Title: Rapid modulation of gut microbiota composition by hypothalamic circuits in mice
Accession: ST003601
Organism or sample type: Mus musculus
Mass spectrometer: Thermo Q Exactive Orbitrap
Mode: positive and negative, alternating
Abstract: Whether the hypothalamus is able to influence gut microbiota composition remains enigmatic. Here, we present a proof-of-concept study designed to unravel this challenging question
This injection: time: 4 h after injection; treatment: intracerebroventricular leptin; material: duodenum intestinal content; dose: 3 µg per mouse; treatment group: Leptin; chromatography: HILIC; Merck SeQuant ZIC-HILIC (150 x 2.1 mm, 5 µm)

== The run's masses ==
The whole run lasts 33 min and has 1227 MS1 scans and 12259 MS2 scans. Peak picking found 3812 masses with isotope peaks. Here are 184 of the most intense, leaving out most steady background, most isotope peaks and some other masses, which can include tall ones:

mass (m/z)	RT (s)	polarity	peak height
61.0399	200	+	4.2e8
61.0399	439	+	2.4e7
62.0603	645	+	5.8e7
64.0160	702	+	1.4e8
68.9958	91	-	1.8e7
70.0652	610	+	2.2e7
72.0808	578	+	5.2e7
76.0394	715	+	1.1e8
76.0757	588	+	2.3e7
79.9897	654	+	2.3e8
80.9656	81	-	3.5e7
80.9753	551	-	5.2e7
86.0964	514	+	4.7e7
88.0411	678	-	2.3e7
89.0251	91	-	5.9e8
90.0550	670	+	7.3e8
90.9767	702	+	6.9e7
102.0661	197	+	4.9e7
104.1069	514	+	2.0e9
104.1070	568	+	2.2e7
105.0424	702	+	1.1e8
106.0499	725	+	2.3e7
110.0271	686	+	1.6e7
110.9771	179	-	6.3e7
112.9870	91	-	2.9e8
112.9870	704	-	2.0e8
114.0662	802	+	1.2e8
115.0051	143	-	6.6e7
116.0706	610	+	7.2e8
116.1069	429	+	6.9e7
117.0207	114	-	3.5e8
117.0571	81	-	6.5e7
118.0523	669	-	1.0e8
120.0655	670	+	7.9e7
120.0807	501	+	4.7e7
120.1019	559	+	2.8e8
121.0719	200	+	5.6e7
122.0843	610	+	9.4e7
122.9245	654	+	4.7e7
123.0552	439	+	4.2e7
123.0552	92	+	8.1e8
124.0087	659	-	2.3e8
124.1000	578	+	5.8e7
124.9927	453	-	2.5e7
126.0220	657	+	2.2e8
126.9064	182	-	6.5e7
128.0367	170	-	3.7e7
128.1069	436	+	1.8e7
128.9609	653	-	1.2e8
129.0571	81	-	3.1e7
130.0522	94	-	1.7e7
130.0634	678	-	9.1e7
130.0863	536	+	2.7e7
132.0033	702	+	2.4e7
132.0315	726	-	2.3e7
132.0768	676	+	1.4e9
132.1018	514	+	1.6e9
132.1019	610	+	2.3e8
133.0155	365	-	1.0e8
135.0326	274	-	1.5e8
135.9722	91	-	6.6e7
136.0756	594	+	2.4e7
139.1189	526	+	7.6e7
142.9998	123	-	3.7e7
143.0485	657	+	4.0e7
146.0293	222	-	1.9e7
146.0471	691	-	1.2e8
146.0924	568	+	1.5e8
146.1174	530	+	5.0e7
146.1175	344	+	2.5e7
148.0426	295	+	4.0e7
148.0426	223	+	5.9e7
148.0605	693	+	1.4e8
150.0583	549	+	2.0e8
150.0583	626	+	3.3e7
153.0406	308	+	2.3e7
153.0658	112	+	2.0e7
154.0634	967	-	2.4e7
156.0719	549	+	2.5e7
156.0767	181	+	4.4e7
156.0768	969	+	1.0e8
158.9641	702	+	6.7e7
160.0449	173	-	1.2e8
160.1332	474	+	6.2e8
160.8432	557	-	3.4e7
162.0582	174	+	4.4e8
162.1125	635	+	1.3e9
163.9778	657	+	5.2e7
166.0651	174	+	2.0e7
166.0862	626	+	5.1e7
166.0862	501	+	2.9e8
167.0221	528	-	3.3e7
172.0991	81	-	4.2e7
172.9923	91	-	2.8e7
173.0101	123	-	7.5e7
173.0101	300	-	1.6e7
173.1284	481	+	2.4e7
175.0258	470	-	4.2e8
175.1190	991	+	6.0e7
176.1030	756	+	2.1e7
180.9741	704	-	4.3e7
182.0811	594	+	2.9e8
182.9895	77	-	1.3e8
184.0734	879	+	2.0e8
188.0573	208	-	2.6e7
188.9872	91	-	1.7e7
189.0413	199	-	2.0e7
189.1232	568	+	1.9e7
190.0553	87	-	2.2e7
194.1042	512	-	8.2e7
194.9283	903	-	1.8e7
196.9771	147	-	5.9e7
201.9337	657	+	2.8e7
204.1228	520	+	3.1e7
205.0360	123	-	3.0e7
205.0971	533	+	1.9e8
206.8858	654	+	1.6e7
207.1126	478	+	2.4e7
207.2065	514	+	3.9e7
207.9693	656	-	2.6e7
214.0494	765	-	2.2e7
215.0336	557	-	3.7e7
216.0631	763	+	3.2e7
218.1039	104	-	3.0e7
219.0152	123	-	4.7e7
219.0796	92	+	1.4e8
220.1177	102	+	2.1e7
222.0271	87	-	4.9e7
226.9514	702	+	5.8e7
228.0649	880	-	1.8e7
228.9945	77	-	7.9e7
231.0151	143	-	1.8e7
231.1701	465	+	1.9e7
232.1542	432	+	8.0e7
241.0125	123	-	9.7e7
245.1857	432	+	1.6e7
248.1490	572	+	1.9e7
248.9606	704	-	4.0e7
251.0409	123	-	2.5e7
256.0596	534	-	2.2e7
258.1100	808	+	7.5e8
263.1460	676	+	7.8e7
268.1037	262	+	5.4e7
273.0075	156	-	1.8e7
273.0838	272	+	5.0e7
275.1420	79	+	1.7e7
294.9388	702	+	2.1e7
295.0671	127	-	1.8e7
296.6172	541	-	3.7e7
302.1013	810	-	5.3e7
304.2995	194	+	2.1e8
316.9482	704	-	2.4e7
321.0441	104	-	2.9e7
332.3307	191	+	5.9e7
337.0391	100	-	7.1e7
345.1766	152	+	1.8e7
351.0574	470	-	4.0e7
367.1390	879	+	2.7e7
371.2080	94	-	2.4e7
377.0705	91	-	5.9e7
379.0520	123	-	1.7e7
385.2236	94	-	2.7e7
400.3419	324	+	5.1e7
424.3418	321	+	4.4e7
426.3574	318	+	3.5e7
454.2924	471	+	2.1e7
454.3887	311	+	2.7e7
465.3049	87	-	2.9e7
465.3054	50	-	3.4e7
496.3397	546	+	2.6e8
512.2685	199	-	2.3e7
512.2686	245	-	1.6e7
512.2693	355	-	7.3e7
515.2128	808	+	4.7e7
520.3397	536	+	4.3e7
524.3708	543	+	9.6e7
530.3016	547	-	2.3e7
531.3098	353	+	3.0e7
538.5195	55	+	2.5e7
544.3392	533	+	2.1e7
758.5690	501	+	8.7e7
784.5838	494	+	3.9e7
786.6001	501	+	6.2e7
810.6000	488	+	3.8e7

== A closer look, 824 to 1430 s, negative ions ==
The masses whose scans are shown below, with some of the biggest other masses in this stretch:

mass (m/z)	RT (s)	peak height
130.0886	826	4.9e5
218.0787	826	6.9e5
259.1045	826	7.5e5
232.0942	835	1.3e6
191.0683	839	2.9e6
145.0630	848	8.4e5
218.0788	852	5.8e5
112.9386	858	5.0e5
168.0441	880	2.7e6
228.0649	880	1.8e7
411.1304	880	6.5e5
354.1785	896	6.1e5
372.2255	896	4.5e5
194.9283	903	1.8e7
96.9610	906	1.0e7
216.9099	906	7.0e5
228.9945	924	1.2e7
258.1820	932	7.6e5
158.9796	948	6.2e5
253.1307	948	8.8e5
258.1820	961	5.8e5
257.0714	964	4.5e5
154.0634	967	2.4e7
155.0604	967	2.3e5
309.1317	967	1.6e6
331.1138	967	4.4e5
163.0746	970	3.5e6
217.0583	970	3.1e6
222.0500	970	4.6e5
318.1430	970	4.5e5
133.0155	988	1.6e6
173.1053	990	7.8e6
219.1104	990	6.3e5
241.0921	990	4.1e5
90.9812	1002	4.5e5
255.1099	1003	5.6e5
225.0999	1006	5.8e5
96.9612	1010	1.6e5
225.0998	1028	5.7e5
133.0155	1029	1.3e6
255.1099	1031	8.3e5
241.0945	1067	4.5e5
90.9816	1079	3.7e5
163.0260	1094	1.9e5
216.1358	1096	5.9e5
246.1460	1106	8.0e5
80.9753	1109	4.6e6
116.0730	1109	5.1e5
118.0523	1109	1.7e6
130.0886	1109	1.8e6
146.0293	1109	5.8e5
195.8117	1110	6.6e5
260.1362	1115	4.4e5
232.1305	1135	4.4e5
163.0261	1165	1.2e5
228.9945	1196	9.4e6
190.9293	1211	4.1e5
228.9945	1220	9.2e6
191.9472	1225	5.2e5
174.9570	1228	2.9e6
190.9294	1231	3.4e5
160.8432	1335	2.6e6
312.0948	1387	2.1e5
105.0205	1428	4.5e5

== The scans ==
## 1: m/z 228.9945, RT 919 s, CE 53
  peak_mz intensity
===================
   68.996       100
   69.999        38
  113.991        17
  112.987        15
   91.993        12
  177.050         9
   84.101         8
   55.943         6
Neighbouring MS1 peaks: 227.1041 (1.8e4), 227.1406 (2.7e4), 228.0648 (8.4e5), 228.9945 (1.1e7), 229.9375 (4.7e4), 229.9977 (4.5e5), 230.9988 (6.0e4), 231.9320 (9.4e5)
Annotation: Composition C4H3F6O4-; not identified further. (p = 0.96). Likely class: Organooxygen compounds. A better scan would help confirm this.
Annotated peaks:
- 68.996 = CF3-

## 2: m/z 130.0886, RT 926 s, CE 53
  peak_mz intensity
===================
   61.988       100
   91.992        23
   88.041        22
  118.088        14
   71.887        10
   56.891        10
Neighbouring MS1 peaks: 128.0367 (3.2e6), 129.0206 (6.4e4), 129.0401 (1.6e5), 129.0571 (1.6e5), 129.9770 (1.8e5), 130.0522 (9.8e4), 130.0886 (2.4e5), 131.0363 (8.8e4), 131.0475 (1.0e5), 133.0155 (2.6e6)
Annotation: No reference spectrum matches. No formula scored well. The spectrum may be mixed.

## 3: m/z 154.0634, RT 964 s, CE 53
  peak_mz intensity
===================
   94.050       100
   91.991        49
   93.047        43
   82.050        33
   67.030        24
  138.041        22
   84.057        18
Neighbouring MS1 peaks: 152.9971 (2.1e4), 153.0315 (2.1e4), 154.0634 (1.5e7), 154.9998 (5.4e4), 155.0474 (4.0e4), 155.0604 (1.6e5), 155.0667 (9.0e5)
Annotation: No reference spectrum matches. No formula scored well. Small ions: 84.057 C3H6N3-, 67.030 C3H3N2-.

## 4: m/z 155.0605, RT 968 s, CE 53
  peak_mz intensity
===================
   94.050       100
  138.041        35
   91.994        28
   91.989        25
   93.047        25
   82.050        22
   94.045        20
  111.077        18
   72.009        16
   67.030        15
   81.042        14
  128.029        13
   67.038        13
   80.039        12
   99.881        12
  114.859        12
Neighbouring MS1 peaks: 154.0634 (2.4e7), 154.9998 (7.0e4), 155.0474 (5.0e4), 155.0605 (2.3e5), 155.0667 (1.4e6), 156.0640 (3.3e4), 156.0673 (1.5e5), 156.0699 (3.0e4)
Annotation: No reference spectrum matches. No formula scored well. Small ions: 67.030 C3H3N2-. The spectrum may be mixed.

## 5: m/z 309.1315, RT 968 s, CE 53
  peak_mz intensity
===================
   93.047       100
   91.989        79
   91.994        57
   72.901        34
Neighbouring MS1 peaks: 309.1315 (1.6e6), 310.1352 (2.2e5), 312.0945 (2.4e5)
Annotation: Best ion formula, uncertain: C12H17N6O4-. A better scan would help confirm this. Much of the strong signal is not assigned to this ion.

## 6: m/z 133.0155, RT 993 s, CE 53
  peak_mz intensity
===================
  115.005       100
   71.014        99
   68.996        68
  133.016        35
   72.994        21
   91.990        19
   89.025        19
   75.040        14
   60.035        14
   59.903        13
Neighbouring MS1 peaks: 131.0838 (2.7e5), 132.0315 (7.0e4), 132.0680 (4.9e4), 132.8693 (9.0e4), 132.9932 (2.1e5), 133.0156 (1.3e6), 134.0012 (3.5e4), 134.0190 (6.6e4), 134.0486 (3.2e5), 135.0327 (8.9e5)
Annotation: Best ion formula, uncertain: C5HN4O-. A better scan would help confirm this.

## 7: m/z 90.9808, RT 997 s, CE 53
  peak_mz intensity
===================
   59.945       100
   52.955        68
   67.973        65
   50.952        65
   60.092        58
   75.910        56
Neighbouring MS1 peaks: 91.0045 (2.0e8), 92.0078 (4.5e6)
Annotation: Reads as inorganic or metal-containing ion. (p = 0.65) The spectrum may be mixed.

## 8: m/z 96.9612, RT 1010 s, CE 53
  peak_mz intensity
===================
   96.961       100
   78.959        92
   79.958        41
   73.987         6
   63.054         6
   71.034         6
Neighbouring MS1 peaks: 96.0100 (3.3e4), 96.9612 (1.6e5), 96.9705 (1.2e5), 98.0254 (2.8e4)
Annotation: Reads as inorganic or metal-containing ion. (p = 0.65)

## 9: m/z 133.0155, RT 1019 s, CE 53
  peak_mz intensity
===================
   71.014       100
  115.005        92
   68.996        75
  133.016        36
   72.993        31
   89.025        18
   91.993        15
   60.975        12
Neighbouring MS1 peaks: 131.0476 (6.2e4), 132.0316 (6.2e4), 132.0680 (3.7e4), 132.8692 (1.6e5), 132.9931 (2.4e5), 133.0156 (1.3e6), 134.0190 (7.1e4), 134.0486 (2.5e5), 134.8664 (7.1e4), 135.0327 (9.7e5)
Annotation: Best ion formula, uncertain: C5HN4O-. A better scan would help confirm this.

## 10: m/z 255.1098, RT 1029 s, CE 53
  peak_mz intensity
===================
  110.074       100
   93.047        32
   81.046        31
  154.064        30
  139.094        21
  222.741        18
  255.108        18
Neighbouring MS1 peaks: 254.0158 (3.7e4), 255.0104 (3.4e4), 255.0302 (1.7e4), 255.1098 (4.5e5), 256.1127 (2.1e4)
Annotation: C10H15N4O4-; most likely C10H16N4O4 as [M-H]-. No structure assigned. (p = 0.96).
Possible structures for C10H16N4O4 [M-H]- (probability):
- Thr-His, CC(O)C(N)C(=O)NC(Cc1cnc[nH]1)C(=O)O (0.11)
- other (0.89)
Annotated peaks:
- 81.046 = C4H5N2-
- 154.064 = C8H10O3-•
- 255.108 = precursor

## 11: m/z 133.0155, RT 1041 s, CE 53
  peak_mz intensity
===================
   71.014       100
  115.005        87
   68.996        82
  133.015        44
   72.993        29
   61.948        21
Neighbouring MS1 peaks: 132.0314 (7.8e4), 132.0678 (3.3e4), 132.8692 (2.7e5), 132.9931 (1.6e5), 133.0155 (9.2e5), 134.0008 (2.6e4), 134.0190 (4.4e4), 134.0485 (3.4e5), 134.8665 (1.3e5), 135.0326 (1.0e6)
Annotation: Best ion formula, uncertain: C5HN4O-. A better scan would help confirm this.

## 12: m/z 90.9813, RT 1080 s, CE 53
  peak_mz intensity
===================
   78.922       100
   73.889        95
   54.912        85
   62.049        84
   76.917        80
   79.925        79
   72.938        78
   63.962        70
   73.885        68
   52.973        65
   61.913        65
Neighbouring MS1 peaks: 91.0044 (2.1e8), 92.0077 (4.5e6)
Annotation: Reads as inorganic or metal-containing ion. (p = 0.65) The spectrum may be mixed.

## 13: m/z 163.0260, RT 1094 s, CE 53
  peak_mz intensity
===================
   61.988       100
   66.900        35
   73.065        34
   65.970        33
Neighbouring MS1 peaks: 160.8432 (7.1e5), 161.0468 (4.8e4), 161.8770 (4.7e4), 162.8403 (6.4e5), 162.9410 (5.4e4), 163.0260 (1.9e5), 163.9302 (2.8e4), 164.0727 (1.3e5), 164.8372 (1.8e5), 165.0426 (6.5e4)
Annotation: Best ion formula, uncertain: C6H3N4O2-. Much of the strong signal is not assigned to this ion. The spectrum may be mixed.

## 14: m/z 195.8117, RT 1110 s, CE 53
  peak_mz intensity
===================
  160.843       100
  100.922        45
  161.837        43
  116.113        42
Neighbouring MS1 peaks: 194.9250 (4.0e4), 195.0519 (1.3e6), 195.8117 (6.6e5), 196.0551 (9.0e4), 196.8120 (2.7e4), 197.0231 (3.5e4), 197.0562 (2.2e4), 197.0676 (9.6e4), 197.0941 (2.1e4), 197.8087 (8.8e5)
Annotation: Reads as inorganic or metal-containing ion. (p = 0.65)

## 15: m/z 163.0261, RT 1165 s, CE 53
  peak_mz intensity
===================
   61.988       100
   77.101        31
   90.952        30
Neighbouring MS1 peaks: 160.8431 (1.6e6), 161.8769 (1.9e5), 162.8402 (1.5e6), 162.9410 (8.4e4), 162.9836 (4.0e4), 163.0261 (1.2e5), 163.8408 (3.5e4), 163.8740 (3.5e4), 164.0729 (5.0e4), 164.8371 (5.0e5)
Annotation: Best ion formula, uncertain: C6H3N4O2-. The spectrum may be mixed.

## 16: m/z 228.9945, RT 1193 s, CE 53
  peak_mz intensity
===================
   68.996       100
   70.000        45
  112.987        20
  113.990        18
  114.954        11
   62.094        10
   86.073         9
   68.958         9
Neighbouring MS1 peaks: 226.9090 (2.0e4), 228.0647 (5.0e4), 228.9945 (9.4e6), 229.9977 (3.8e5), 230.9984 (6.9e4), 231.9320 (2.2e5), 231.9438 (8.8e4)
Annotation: Best ion formula, uncertain: C4H3F6O4-. A better scan would help confirm this.

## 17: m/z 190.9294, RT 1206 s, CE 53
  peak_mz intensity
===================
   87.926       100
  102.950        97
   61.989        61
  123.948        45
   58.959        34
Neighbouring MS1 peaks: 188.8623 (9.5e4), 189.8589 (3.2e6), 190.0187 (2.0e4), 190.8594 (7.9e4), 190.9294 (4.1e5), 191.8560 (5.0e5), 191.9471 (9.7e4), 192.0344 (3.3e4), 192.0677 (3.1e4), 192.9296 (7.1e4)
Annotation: Reads as inorganic or metal-containing ion. (p = 0.80)

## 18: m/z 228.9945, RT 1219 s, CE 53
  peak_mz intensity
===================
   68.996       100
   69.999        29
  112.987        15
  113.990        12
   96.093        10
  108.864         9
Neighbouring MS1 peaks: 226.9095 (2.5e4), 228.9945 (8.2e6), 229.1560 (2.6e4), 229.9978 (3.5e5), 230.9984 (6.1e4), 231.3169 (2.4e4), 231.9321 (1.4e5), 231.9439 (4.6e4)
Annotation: Best ion formula, uncertain: C4H3F6O4-. A better scan would help confirm this. (p = 0.82).
Annotated peaks:
- 68.996 = CF3-

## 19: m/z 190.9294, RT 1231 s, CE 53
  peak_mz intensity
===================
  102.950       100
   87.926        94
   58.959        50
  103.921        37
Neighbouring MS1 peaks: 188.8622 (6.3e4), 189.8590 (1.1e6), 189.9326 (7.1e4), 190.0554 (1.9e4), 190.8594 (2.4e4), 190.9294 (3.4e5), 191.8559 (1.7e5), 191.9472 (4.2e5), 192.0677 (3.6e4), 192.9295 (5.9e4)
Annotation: Reads as inorganic or metal-containing ion. (p = 0.65)

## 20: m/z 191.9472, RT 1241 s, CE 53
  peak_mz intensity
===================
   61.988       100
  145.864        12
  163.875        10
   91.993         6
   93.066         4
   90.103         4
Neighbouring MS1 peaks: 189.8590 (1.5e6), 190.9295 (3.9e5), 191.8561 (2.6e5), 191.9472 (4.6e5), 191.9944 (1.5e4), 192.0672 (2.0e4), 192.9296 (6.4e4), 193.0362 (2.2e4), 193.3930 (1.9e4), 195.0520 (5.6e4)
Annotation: Reads as inorganic or metal-containing ion. (p = 0.80)

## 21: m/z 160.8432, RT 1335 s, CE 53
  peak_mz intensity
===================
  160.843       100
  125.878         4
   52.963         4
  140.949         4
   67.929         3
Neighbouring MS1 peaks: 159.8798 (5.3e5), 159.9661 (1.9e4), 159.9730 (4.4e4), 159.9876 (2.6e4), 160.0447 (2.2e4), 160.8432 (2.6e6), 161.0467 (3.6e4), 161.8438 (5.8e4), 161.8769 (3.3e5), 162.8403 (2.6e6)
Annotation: Reads as inorganic or metal-containing ion. (p = 0.65)

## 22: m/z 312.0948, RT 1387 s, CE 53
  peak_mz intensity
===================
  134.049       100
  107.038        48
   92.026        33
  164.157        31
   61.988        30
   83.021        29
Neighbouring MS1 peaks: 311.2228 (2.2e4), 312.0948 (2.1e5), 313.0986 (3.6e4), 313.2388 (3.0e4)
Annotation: Composition C11H14N5O6-; not identified further. (p = 0.99).
Annotated peaks:
- 92.026 = C4H2N3-
- 107.038 = C6H5NO-•
- 134.049 = C7H6N2O-•

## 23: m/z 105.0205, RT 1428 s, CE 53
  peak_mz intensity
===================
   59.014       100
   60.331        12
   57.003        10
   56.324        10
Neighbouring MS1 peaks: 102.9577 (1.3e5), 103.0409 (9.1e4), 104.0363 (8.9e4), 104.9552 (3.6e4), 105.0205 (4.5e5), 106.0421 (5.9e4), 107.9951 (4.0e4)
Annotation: Best ion formula, uncertain: C3H5O4-. (p = 0.58).
Annotated peaks:
- 59.014 = C2H3O2- (loss of CH2O2)

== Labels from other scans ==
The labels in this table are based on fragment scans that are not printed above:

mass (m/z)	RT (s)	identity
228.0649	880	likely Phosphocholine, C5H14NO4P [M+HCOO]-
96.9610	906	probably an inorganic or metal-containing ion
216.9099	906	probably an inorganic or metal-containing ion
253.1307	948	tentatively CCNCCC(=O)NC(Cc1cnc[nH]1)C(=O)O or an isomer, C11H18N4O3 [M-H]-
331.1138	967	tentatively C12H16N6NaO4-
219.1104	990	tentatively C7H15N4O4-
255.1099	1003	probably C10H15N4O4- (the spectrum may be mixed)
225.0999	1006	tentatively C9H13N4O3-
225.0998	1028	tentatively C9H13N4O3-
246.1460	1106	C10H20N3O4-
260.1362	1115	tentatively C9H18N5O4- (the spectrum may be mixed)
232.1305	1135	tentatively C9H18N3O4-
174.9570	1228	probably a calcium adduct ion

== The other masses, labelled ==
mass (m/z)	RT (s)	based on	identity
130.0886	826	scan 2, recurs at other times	unknown (perhaps background, or a peak's tail)
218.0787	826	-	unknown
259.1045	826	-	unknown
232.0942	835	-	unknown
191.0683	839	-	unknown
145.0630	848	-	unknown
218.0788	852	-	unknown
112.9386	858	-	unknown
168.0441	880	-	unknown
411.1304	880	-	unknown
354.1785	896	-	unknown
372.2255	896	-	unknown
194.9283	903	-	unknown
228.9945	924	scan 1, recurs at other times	probably C4H3F6O4- (perhaps background, or a peak's tail)
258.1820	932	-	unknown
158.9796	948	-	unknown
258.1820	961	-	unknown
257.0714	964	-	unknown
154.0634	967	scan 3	unknown
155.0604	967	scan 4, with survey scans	probably an isotope peak of 154.0634
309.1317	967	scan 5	tentatively C12H17N6O4- (the spectrum may be mixed)
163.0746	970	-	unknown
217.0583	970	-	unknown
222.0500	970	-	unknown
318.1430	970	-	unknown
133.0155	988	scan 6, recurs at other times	tentatively C5HN4O- (perhaps background, or a peak's tail)
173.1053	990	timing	probably [M-H]- of the molecule that gives 219.1104 (tentatively C6H14N4O2)
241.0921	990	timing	probably [M-H+HCOONa]- of the molecule that gives 219.1104 (tentatively C6H14N4O2)
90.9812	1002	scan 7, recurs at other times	probably an inorganic or metal-containing ion (perhaps background, or a peak's tail)
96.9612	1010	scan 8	probably an inorganic or metal-containing ion
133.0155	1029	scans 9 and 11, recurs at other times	tentatively C5HN4O- (perhaps background, or a peak's tail)
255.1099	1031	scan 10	probably C10H16N4O4 [M-H]-
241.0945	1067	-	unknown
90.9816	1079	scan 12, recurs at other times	probably an inorganic or metal-containing ion (perhaps background, or a peak's tail)
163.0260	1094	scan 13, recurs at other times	tentatively C6H3N4O2- (the spectrum may be mixed) (perhaps background, or a peak's tail)
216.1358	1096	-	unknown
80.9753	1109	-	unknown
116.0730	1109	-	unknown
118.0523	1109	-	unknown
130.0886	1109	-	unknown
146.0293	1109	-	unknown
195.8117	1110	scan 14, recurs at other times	probably an inorganic or metal-containing ion (perhaps background, or a peak's tail)
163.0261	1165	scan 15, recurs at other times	tentatively C6H3N4O2- (the spectrum may be mixed) (perhaps background, or a peak's tail)
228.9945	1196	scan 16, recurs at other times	tentatively C4H3F6O4- (perhaps background, or a peak's tail)
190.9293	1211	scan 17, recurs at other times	probably an inorganic or metal-containing ion (perhaps background, or a peak's tail)
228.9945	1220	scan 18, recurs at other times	tentatively C4H3F6O4- (perhaps background, or a peak's tail)
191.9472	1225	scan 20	probably an inorganic or metal-containing ion
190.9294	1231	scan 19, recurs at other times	probably an inorganic or metal-containing ion (perhaps background, or a peak's tail)
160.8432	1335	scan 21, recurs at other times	probably an inorganic or metal-containing ion (perhaps background, or a peak's tail)
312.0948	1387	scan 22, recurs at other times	C11H14N5O6- (perhaps background, or a peak's tail)
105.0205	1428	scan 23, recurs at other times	tentatively C3H5O4- (perhaps background, or a peak's tail)

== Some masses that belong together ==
- At 990 s, 3 masses probably come from one molecule, C6H14N4O2: 219.1104 [M+HCOO]-, 173.1053 [M-H]- and 241.0921 [M-H+HCOONa]-.